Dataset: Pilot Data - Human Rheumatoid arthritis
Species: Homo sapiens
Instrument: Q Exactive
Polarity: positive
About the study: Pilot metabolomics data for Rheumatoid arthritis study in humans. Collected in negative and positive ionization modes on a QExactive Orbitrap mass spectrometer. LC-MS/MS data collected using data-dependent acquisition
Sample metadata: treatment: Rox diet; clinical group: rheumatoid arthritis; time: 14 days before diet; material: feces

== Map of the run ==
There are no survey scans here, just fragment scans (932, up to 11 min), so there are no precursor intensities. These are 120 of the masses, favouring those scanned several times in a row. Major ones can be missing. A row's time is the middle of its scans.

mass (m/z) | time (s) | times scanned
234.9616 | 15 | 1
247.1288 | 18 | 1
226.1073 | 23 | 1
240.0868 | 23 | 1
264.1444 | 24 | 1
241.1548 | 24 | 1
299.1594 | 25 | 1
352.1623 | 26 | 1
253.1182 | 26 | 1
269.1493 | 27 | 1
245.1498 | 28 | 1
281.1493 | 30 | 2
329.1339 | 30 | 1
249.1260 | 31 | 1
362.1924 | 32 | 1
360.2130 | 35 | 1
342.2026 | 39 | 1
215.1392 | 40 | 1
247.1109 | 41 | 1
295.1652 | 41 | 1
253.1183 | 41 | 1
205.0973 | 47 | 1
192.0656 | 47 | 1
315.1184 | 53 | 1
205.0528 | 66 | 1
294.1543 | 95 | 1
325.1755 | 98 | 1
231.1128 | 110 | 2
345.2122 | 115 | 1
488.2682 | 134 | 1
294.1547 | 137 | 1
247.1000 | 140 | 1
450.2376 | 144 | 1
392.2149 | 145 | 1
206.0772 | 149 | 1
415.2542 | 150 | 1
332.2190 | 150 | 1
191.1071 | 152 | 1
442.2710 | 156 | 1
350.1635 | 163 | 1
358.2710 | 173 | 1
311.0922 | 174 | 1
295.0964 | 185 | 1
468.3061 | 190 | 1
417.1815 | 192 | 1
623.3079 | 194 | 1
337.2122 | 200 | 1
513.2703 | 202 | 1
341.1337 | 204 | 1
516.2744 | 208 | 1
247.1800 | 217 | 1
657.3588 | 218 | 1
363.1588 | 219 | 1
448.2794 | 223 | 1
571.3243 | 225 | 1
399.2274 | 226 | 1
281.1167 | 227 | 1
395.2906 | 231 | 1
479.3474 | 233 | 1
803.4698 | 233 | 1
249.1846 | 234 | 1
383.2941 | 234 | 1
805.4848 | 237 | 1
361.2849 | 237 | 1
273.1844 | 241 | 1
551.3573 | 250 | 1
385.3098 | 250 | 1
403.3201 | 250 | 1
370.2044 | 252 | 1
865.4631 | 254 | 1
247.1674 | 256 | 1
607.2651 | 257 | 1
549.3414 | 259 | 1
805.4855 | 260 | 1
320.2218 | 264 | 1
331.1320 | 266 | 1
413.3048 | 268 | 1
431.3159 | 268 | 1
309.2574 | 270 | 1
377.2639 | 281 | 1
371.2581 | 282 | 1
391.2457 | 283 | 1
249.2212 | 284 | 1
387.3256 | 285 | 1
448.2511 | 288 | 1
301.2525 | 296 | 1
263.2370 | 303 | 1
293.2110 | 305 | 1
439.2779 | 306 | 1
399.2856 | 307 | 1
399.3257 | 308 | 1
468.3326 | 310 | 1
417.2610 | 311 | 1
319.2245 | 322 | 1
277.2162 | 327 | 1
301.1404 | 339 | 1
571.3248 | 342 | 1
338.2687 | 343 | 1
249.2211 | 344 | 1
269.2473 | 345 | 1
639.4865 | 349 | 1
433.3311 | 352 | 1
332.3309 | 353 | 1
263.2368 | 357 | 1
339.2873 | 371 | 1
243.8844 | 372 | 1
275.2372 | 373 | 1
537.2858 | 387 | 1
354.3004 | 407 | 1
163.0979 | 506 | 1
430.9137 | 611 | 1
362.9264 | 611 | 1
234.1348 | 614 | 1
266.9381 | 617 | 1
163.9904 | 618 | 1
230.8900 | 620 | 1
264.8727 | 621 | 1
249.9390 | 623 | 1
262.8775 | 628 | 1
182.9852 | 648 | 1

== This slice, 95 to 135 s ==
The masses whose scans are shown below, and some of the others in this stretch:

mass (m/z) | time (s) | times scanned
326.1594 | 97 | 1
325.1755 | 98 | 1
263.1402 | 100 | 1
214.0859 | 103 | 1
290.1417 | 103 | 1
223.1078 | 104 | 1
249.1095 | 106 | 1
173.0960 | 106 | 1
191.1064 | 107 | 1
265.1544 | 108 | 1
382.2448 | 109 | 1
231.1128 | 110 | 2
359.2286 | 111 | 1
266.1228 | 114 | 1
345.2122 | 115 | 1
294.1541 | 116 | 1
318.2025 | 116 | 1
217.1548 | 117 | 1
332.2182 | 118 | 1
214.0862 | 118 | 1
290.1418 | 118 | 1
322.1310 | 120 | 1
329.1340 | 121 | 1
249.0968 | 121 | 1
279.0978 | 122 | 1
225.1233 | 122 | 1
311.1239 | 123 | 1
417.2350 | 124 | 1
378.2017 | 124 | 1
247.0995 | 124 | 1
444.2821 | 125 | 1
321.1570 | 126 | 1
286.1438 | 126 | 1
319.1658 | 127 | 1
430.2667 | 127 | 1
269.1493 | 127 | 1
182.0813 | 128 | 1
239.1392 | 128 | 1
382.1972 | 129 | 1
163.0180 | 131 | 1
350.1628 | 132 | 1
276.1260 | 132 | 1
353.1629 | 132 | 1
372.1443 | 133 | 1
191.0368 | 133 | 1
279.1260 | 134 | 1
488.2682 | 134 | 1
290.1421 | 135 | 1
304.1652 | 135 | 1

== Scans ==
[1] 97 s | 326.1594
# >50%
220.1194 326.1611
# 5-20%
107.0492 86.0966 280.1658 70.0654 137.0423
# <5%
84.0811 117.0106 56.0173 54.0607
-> Tentative composition C17H20N5O2+. (p = 0.67).
Ranked candidates for C17H19N5O2 [M+H]+: 4-[[[9-(oxan-2-yl)purin-6-yl]amino]methyl]phenol, Oc1ccc(CNc2ncnc3c2ncn3C2CCCCO2)cc1 (0.43); 2-[[[9-(oxan-2-yl)purin-6-yl]amino]methyl]phenol, Oc1ccccc1CNc1ncnc2c1ncn2C1CCCCO1 (0.03); not listed (0.54)
Peaks: 70.0654 C4H8N+; 84.0811 C5H10N+; 86.0966 C5H12N+; 107.0492 C7H7O+; 220.1194 C10H14N5O+; 326.1611 C17H20N5O2+ (precursor)

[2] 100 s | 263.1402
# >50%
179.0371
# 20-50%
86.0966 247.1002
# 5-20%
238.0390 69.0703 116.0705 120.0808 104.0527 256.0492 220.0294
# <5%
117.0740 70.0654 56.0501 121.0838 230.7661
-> By mass alone: 120.0808 C8H10N+, 116.0705 C5H10NO2+, 86.0966 C5H12N+, 69.0703 C5H9+.

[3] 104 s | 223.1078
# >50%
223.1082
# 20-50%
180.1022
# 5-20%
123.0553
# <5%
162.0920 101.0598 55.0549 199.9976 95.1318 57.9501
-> Likely 5-(3-carbamoylpyridin-1-ium-1-yl)pentanoic acid, NC(=O)c1ccc[n+](CCCCC(=O)O)c1 (C11H15N2O3, [M]+). (p = 0.73).
Ranked candidates for C11H15N2O3 [M]+: 5-(3-carbamoylpyridin-1-ium-1-yl)pentanoic acid, NC(=O)c1ccc[n+](CCCCC(=O)O)c1 (0.73); 5-(4-carbamoylpyridin-1-ium-1-yl)pentanoic acid, NC(=O)c1cc[n+](CCCCC(=O)O)cc1 (0.05); not listed (0.22)
Peaks: 55.0549 C4H7+; 101.0598 C5H9O2+ (*CCCCC(=O)O); 123.0553 C6H7N2O+; 162.0920 C10H12NO+ (loss of CH3NO2); 180.1022 C10H14NO2+ (loss of HNCO); 223.1082 C11H15N2O3+ (precursor)

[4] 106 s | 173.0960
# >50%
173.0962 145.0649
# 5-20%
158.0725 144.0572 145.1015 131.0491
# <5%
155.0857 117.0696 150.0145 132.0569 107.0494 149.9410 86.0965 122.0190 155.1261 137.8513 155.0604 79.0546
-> Composition C12H13O+; not identified further. (p = 1.00).
Peaks: 117.0696 C9H9+ (loss of C3H4O); 131.0491 C9H7O+ (loss of C3H6); 144.0572 C10H8O+•; 145.0649 C10H9O+ (loss of C2H4); 145.1015 C11H13+ (loss of CO); 155.0857 C12H11+ (loss of H2O); 158.0725 C11H10O+•; 173.0962 C12H13O+ (precursor)

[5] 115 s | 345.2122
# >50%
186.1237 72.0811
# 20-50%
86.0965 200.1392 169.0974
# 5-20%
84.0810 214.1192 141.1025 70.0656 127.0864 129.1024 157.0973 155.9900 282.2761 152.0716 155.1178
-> Likely formula C15H28N4O5 ([M+H]+, ion C15H29N4O5+). (p = 0.98).
Ranked candidates for C15H28N4O5 [M+H]+: Asn-Val-Ile, CCC(C)C(NC(=O)C(NC(=O)C(N)CC(N)=O)C(C)C)C(=O)O (0.16); Asn-Val-Leu, CC(C)CC(NC(=O)C(NC(=O)C(N)CC(N)=O)C(C)C)C(=O)O (0.06); not listed (0.78)
Peaks: 70.0656 C4H8N+; 72.0811 C4H10N+; 84.0810 C5H10N+; 86.0965 C5H12N+; 127.0864 C6H11N2O+; 129.1024 C6H13N2O+; 141.1025 C7H13N2O+; 152.0716 C8H10NO2+; 155.1178 C8H15N2O+; 157.0973 C7H13N2O2+; 169.0974 C8H13N2O2+; 186.1237 C8H16N3O2+; 200.1392 C9H18N3O2+; 214.1192 C9H16N3O3+

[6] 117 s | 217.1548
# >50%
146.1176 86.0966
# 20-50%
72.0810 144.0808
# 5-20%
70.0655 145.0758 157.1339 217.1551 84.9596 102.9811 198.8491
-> Likely formula C10H20N2O3 ([M+H]+, ion C10H21N2O3+). (p = 0.96).
Peaks: 70.0655 C4H8N+; 72.0810 C4H10N+; 86.0966 C5H12N+; 146.1176 C7H16NO2+ (loss of C3H5NO); 157.1339 C8H17N2O+ (loss of C2H4O2); 217.1551 C10H21N2O3+ (precursor)

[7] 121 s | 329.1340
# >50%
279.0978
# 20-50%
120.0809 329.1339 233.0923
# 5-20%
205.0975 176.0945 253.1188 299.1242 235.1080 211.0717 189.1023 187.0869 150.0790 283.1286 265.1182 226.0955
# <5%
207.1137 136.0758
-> Likely formula C14H20N2O7 ([M+H]+, ion C14H21N2O7+). (p = 0.94).
Ranked candidates for C14H20N2O7 [M+H]+: CC=C(NC1=C(OC)C(=NCC(=O)O)CC(O)(CO)C1)C(=O)O (0.21); COC1=C(NC(C(=O)O)C(C)O)C=C(CO)CC1=NCC(=O)O (in silico) (0.07); not listed (0.72)
Peaks: 120.0809 C8H10N+; 136.0758 C8H10NO+; 176.0945 C10H12N2O+•; 187.0869 C11H11N2O+; 189.1023 C11H13N2O+; 205.0975 C11H13N2O2+; 207.1137 C11H15N2O2+; 211.0717 C9H11N2O4+; 233.0923 C12H13N2O3+; 235.1080 C12H15N2O3+ (loss of C2H6O4); 253.1188 C12H17N2O4+ (loss of C2H4O3); 265.1182 C13H17N2O4+ (loss of CH2O2 + H2O); 279.0978 C13H15N2O5+; 283.1286 C13H19N2O5+ (loss of CH2O2); 299.1242 C13H19N2O6+ (loss of CH2O); 329.1339 C14H21N2O7+ (precursor)

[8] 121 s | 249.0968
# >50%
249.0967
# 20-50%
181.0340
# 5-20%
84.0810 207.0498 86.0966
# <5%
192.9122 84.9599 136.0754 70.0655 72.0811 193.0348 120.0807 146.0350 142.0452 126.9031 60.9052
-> Tentative composition C14H16ClN2+. What was isolated is the M+2 isotope of that ion.

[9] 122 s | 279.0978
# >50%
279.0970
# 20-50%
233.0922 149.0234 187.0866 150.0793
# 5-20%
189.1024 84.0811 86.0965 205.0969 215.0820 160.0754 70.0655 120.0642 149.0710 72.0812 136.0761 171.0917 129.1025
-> Composition C13H15N2O5+; not identified further. (p = 0.99).
Peaks: 70.0655 C4H8N+; 72.0812 C4H10N+; 84.0811 C5H10N+; 136.0761 C8H10NO+; 149.0234 C8H5O3+; 149.0710 C8H9N2O+; 150.0793 C8H10N2O+•; 160.0754 C10H10NO+; 171.0917 C11H11N2+; 187.0866 C11H11N2O+ (loss of C2H4O4); 189.1024 C11H13N2O+ (loss of C2H2O4); 205.0969 C11H13N2O2+ (loss of C2H2O3); 215.0820 C12H11N2O2+ (loss of CH2O2 + H2O); 233.0922 C12H13N2O3+ (loss of CH2O2); 279.0970 C13H15N2O5+ (precursor)

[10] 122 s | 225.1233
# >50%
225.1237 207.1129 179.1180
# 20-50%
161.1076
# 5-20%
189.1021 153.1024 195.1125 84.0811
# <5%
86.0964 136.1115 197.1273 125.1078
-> Composition C11H17N2O3+; not identified further. (p = 0.99).
Peaks: 84.0811 C5H10N+; 86.0964 C5H12N+; 125.1078 C7H13N2+; 136.1115 C9H14N+ (loss of C2H3NO3); 153.1024 C8H13N2O+ (loss of C3H4O2); 161.1076 C10H13N2+ (loss of CH2O2 + H2O); 179.1180 C10H15N2O+ (loss of CH2O2); 189.1021 C11H13N2O+ (loss of 2 H2O); 195.1125 C10H15N2O2+ (loss of CH2O); 207.1129 C11H15N2O2+ (loss of H2O); 225.1237 C11H17N2O3+ (precursor)

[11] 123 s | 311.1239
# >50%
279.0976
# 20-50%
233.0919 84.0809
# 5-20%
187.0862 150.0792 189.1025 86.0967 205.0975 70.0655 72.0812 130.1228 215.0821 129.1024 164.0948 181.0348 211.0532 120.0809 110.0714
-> Appears at about the same time as scan 7, and the two masses fit one molecule, C14H20N2O7, as [M+H]+ there and [M+H-H2O]+ here. That would make the ion C14H19N2O6+.
Peaks: 70.0655 C4H8N+; 72.0812 C4H10N+; 84.0809 C5H10N+; 86.0967 C5H12N+; 120.0809 C8H10N+; 129.1024 C6H13N2O+; 150.0792 C8H10N2O+•; 187.0862 C11H11N2O+; 189.1025 C11H13N2O+; 205.0975 C11H13N2O2+; 215.0821 C12H11N2O2+; 233.0919 C12H13N2O3+ (loss of C2H6O3); 279.0976 C13H15N2O5+ (loss of CH4O)

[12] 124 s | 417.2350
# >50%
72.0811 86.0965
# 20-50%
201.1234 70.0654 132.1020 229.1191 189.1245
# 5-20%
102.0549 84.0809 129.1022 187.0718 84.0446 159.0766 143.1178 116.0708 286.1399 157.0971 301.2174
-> Likely formula C18H32N4O7 ([M+H]+, ion C18H33N4O7+). (p = 0.93).
Peaks: 70.0654 C4H8N+; 72.0811 C4H10N+; 84.0446 C4H6NO+; 84.0809 C5H10N+; 86.0965 C5H12N+; 102.0549 C4H8NO2+; 116.0708 C5H10NO2+; 129.1022 C6H13N2O+; 132.1020 C6H14NO2+; 143.1178 C7H15N2O+; 157.0971 C7H13N2O2+; 159.0766 C6H11N2O3+; 187.0718 C7H11N2O4+; 189.1245 C8H17N2O3+; 201.1234 C9H17N2O3+; 229.1191 C10H17N2O4+; 286.1399 C12H20N3O5+

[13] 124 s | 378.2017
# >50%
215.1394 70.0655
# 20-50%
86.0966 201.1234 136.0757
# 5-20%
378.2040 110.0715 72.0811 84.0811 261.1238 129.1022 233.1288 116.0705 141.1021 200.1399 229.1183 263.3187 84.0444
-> Tentatively Tyr-Pro-Val, CC(C)C(NC(=O)C1CCCN1C(=O)C(N)Cc1ccc(O)cc1)C(=O)O or a related isomer (C19H27N3O5, [M+H]+). (p = 0.63).
Peaks: 70.0655 C4H8N+; 72.0811 C4H10N+; 84.0444 C4H6NO+; 84.0811 C5H10N+; 86.0966 C5H12N+; 110.0715 C5H8N3+; 116.0705 C5H10NO2+; 129.1022 C6H13N2O+; 136.0757 C8H10NO+; 141.1021 C7H13N2O+; 200.1399 C9H18N3O2+; 201.1234 C9H17N2O3+; 215.1394 C10H19N2O3+; 229.1183 C10H17N2O4+; 233.1288 C13H17N2O2+; 261.1238 C14H17N2O3+; 378.2040 C19H28N3O5+ (precursor)

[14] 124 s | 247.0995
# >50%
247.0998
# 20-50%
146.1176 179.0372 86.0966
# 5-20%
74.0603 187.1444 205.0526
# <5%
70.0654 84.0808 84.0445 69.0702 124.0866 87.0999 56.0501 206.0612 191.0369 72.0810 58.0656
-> Likely formula C14H15ClN2 ([M+H]+, ion C14H16ClN2+). (p = 0.97). Class: Quinolines and derivatives.
Ranked candidates for C14H15ClN2 [M+H]+: 7-chloro-N-pent-4-en-2-ylquinolin-4-amine, C=CCC(C)Nc1ccnc2cc(Cl)ccc12 (0.25); not listed (0.75)
Peaks: 56.0501 C3H6N+; 58.0656 C3H8N+; 69.0702 C5H9+; 70.0654 C4H8N+; 72.0810 C4H10N+; 84.0808 C5H10N+; 86.0966 C5H12N+; 179.0372 C9H8ClN2+ (loss of C5H8); 191.0369 C10H8ClN2+ (loss of C4H8); 205.0526 C11H10ClN2+ (loss of C3H6); 247.0998 C14H16ClN2+ (precursor)

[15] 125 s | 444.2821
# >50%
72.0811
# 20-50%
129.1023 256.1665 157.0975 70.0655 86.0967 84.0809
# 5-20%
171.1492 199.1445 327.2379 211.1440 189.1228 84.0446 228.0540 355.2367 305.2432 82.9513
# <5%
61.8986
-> Likely formula C20H37N5O6 ([M+H]+, ion C20H38N5O6+). (p = 0.97). Class: Carboxylic acids and derivatives.
Ranked candidates for C20H37N5O6 [M+H]+: CC(NC(=O)C(NC(=O)C(NC(=O)C(NC(=O)CN)C(C)C)C(C)C)C(C)C)C(=O)O (in silico) (0.12); CC(NC(=O)C(NC(=O)C(NC(=O)CN)C(C)C)C(C)C)C(=O)NC(C(=O)O)C(C)C (in silico) (0.03); not listed (0.85)
Peaks: 70.0655 C4H8N+; 72.0811 C4H10N+; 84.0446 C4H6NO+; 84.0809 C5H10N+; 86.0967 C5H12N+; 129.1023 C6H13N2O+; 157.0975 C7H13N2O2+; 171.1492 C9H19N2O+; 189.1228 C8H17N2O3+; 199.1445 C10H19N2O2+; 211.1440 C11H19N2O2+; 256.1665 C12H22N3O3+; 305.2432 C15H33N2O4+

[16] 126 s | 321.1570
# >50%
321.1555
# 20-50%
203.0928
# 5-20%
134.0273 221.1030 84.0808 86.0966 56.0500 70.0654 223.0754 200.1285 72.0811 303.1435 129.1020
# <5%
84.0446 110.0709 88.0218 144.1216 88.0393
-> Tentative composition C15H21N4O4+. This scan alone may not settle the call. (p = 0.64).
Peaks: 56.0500 C3H6N+; 70.0654 C4H8N+; 72.0811 C4H10N+; 84.0446 C4H6NO+; 84.0808 C5H10N+; 86.0966 C5H12N+; 88.0393 C3H6NO2+; 110.0709 C5H8N3+; 129.1020 C6H13N2O+; 200.1285 C10H18NO3+; 203.0928 C10H11N4O+; 221.1030 C10H13N4O2+; 321.1555 C15H21N4O4+ (precursor)

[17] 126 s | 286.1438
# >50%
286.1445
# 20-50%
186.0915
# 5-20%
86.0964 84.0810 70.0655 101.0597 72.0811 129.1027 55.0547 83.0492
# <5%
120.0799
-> Tentative composition C17H20NO3+. (p = 0.70).
Peaks: 55.0547 C4H7+; 70.0655 C4H8N+; 72.0811 C4H10N+; 83.0492 C5H7O+; 84.0810 C5H10N+; 86.0964 C5H12N+; 101.0597 C5H9O2+; 120.0799 C8H10N+; 186.0915 C12H12NO+; 286.1445 C17H20NO3+ (precursor)

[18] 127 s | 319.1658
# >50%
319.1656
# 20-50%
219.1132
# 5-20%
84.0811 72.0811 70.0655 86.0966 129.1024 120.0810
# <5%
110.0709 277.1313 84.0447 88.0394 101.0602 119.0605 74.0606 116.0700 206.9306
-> Tentative composition C17H23N2O4+. (p = 0.68).
Peaks: 70.0655 C4H8N+; 72.0811 C4H10N+; 74.0606 C3H8NO+; 84.0447 C4H6NO+; 84.0811 C5H10N+; 86.0966 C5H12N+; 88.0394 C3H6NO2+; 101.0602 C5H9O2+; 116.0700 C5H10NO2+; 119.0605 C7H7N2+; 120.0810 C8H10N+; 129.1024 C6H13N2O+; 219.1132 C12H15N2O2+; 277.1313 C15H19NO4+•; 319.1656 C17H23N2O4+ (precursor)

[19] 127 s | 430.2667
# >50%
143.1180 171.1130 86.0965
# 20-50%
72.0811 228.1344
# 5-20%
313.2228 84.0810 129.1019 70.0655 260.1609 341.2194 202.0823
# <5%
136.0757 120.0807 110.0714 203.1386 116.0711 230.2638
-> Likely formula C19H35N5O6 ([M+H]+, ion C19H36N5O6+). (p = 0.97). Class: Polypeptides.
Peaks: 70.0655 C4H8N+; 72.0811 C4H10N+; 84.0810 C5H10N+; 86.0965 C5H12N+; 110.0714 C5H8N3+; 120.0807 C8H10N+; 129.1019 C6H13N2O+; 136.0757 C8H10NO+; 143.1180 C7H15N2O+; 171.1130 C8H15N2O2+; 202.0823 C7H12N3O4+; 203.1386 C9H19N2O3+; 228.1344 C10H18N3O3+; 260.1609 C11H22N3O4+; 313.2228 C15H29N4O3+; 341.2194 C16H29N4O4+ (loss of C3H7NO2)

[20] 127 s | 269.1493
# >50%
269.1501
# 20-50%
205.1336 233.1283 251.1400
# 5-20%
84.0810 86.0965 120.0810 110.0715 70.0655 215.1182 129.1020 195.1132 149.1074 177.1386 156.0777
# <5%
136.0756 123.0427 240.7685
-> Likely formula C13H20N2O4 ([M+H]+, ion C13H21N2O4+). (p = 0.73).
Peaks: 70.0655 C4H8N+; 84.0810 C5H10N+; 86.0965 C5H12N+; 120.0810 C8H10N+; 129.1020 C6H13N2O+; 136.0756 C8H10NO+; 149.1074 C9H13N2+; 177.1386 C11H17N2+ (loss of C2H4O4); 195.1132 C10H15N2O2+ (loss of C3H6O2); 205.1336 C12H17N2O+ (loss of CH2O2 + H2O); 215.1182 C13H15N2O+ (loss of 3 H2O); 233.1283 C13H17N2O2+ (loss of 2 H2O); 251.1400 C13H19N2O3+ (loss of H2O); 269.1501 C13H21N2O4+ (precursor)

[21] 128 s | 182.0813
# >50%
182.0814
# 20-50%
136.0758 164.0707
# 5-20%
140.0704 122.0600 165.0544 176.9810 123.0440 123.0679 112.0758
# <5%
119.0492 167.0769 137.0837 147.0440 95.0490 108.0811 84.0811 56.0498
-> Composition C9H12NO3+; not identified further. (p = 1.00).
Peaks: 84.0811 C5H10N+ (loss of C4H2O3); 95.0490 C6H7O+ (loss of C3H5NO2); 108.0811 C7H10N+ (loss of C2H2O3); 112.0758 C6H10NO+ (loss of C3H2O2); 119.0492 C8H7O+ (loss of CH5NO2); 122.0600 C7H8NO+ (loss of C2H4O2); 123.0440 C7H7O2+ (loss of C2H5NO); 123.0679 C7H9NO+•; 136.0758 C8H10NO+ (loss of CH2O2); 137.0837 C8H11NO+•; 140.0704 C7H10NO2+ (loss of C2H2O); 147.0440 C9H7O2+ (loss of H2O + NH3); 164.0707 C9H10NO2+ (loss of H2O); 165.0544 C9H9O3+ (loss of NH3); 182.0814 C9H12NO3+ (precursor)

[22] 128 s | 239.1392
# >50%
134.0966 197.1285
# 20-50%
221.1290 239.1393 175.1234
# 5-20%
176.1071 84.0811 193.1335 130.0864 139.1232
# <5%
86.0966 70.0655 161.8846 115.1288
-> Likely formula C12H18N2O3 ([M+H]+, ion C12H19N2O3+). (p = 0.97).
Ranked candidates for C12H18N2O3 [M+H]+: CC(=O)NC(CCCCn1cccc1)C(=O)O (in silico) (0.13); CC(=O)c1cccn1CCCCC(N)C(=O)O (in silico) (0.06); not listed (0.81)
Peaks: 84.0811 C5H10N+; 86.0966 C5H12N+; 130.0864 C6H12NO2+; 134.0966 C9H12N+; 139.1232 C8H15N2+; 175.1234 C11H15N2+ (loss of CH2O2 + H2O); 176.1071 C11H14NO+ (loss of CH5NO2); 193.1335 C11H17N2O+ (loss of CH2O2); 197.1285 C10H17N2O2+ (loss of C2H2O); 221.1290 C12H17N2O2+ (loss of H2O); 239.1393 C12H19N2O3+ (precursor)

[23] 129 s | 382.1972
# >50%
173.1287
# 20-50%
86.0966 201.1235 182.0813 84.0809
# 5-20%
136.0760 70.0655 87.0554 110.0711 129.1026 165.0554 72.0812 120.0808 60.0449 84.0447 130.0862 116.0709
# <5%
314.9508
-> Likely formula C18H27N3O6 ([M+H]+, ion C18H28N3O6+). (p = 1.00).
Peaks: 60.0449 C2H6NO+; 70.0655 C4H8N+; 72.0812 C4H10N+; 84.0447 C4H6NO+; 84.0809 C5H10N+; 86.0966 C5H12N+; 87.0554 C3H7N2O+; 110.0711 C5H8N3+; 116.0709 C5H10NO2+; 120.0808 C8H10N+; 129.1026 C6H13N2O+; 130.0862 C6H12NO2+; 136.0760 C8H10NO+; 165.0554 C9H9O3+; 173.1287 C8H17N2O2+; 182.0813 C9H12NO3+; 201.1235 C9H17N2O3+

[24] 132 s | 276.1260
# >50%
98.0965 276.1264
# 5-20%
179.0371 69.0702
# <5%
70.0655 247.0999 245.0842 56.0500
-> Likely formula C15H18ClN3 ([M+H]+, ion C15H19ClN3+). (p = 0.85).
Ranked candidates for C15H18ClN3 [M+H]+: N-(azepan-4-yl)-7-chloroquinolin-4-amine, Clc1ccc2c(NC3CCCNCC3)ccnc2c1 (0.14); 7-chloro-N-(4-methylpiperidin-4-yl)quinolin-4-amine, CC1(Nc2ccnc3cc(Cl)ccc23)CCNCC1 (0.04); not listed (0.82)
Peaks: 69.0702 C5H9+; 70.0655 C4H8N+; 98.0965 C6H12N+; 179.0371 C9H8ClN2+ (loss of C6H11N); 276.1264 C15H19ClN3+ (precursor)

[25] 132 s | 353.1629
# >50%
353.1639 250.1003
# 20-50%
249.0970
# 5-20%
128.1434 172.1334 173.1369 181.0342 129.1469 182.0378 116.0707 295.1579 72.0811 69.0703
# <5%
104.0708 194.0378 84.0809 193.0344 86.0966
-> By mass alone: 172.1334 C9H18NO2+, 128.1434 C8H18N+, 116.0707 C5H10NO2+, 72.0811 C4H10N+, 69.0703 C5H9+.

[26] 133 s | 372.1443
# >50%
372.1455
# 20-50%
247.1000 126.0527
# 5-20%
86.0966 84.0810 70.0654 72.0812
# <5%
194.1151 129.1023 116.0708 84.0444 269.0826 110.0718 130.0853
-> Likely formula C18H24ClN3O2 ([M+Na]+, ion C18H24ClN3NaO2+). This ion alone may not settle the call. (p = 0.92).
Peaks: 70.0654 C4H8N+; 72.0812 C4H10N+; 84.0444 C4H6NO+; 84.0810 C5H10N+; 86.0966 C5H12N+; 116.0708 C5H10NO2+; 126.0527 C4H9NNaO2+; 129.1023 C6H13N2O+; 194.1151 C9H17NNaO2+; 247.1000 C14H16ClN2+; 269.0826 C14H15ClN2Na+; 372.1455 C18H24ClN3NaO2+ (precursor)

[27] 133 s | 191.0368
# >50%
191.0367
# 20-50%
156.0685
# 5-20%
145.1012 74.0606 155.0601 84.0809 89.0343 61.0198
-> Likely formula C10H7ClN2 ([M+H]+, ion C10H8ClN2+).

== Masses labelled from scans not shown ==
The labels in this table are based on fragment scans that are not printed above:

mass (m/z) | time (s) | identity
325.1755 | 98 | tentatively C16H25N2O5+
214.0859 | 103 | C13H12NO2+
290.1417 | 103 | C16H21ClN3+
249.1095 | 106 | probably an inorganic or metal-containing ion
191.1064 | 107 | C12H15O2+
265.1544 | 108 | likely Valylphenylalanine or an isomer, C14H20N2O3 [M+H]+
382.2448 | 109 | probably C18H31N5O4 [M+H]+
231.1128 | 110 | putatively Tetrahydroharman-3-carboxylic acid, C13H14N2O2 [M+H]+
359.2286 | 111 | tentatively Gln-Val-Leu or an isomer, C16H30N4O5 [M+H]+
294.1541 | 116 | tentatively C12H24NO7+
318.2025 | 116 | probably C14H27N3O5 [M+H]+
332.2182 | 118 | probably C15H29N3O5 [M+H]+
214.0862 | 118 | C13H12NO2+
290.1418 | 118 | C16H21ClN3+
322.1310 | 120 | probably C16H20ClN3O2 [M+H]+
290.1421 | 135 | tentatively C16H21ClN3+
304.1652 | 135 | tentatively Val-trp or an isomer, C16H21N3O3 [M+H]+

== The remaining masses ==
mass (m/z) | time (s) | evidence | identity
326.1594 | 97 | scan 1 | tentatively C17H20N5O2+
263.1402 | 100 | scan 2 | no label
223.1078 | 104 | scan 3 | likely 5-(3-carbamoylpyridin-1-ium-1-yl)pentanoic acid, C11H15N2O3 [M]+
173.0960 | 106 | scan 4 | C12H13O+
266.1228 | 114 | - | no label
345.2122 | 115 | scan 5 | probably C15H28N4O5 [M+H]+
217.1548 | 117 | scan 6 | probably C10H20N2O3 [M+H]+
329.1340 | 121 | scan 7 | probably C14H20N2O7 [M+H]+
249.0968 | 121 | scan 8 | perhaps an isotope peak of C14H16ClN2+
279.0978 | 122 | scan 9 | C13H15N2O5+
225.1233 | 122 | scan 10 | C11H17N2O3+
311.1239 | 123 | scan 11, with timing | probably [M+H-H2O]+ of the molecule that gives 329.1340 (C14H20N2O7)
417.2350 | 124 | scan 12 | probably C18H32N4O7 [M+H]+
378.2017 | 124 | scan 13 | tentatively Tyr-Pro-Val or an isomer, C19H27N3O5 [M+H]+
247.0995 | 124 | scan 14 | probably C14H15ClN2 [M+H]+
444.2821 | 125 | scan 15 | probably C20H37N5O6 [M+H]+
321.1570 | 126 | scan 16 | tentatively C15H21N4O4+
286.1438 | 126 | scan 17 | tentatively C17H20NO3+
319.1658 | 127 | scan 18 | tentatively C17H23N2O4+
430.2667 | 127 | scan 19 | probably C19H35N5O6 [M+H]+
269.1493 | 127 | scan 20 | probably C13H20N2O4 [M+H]+
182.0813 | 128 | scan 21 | C9H12NO3+
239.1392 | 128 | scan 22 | probably C12H18N2O3 [M+H]+
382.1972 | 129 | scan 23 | probably C18H27N3O6 [M+H]+
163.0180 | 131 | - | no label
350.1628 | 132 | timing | probably [M+H]+ of the molecule that gives 372.1443 (C18H24ClN3O2)
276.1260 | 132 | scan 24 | probably C15H18ClN3 [M+H]+
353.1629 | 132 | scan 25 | no label
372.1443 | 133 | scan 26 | probably C18H24ClN3O2 [M+Na]+
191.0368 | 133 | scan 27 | probably C10H7ClN2 [M+H]+
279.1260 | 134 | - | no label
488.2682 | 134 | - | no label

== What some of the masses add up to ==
- At 121 s, 2 masses probably come from one molecule, C14H20N2O7: 329.1340 [M+H]+ and 311.1239 [M+H-H2O]+.
- At 133 s, 2 masses probably come from one molecule, C18H24ClN3O2: 372.1443 [M+Na]+ and 350.1628 [M+H]+.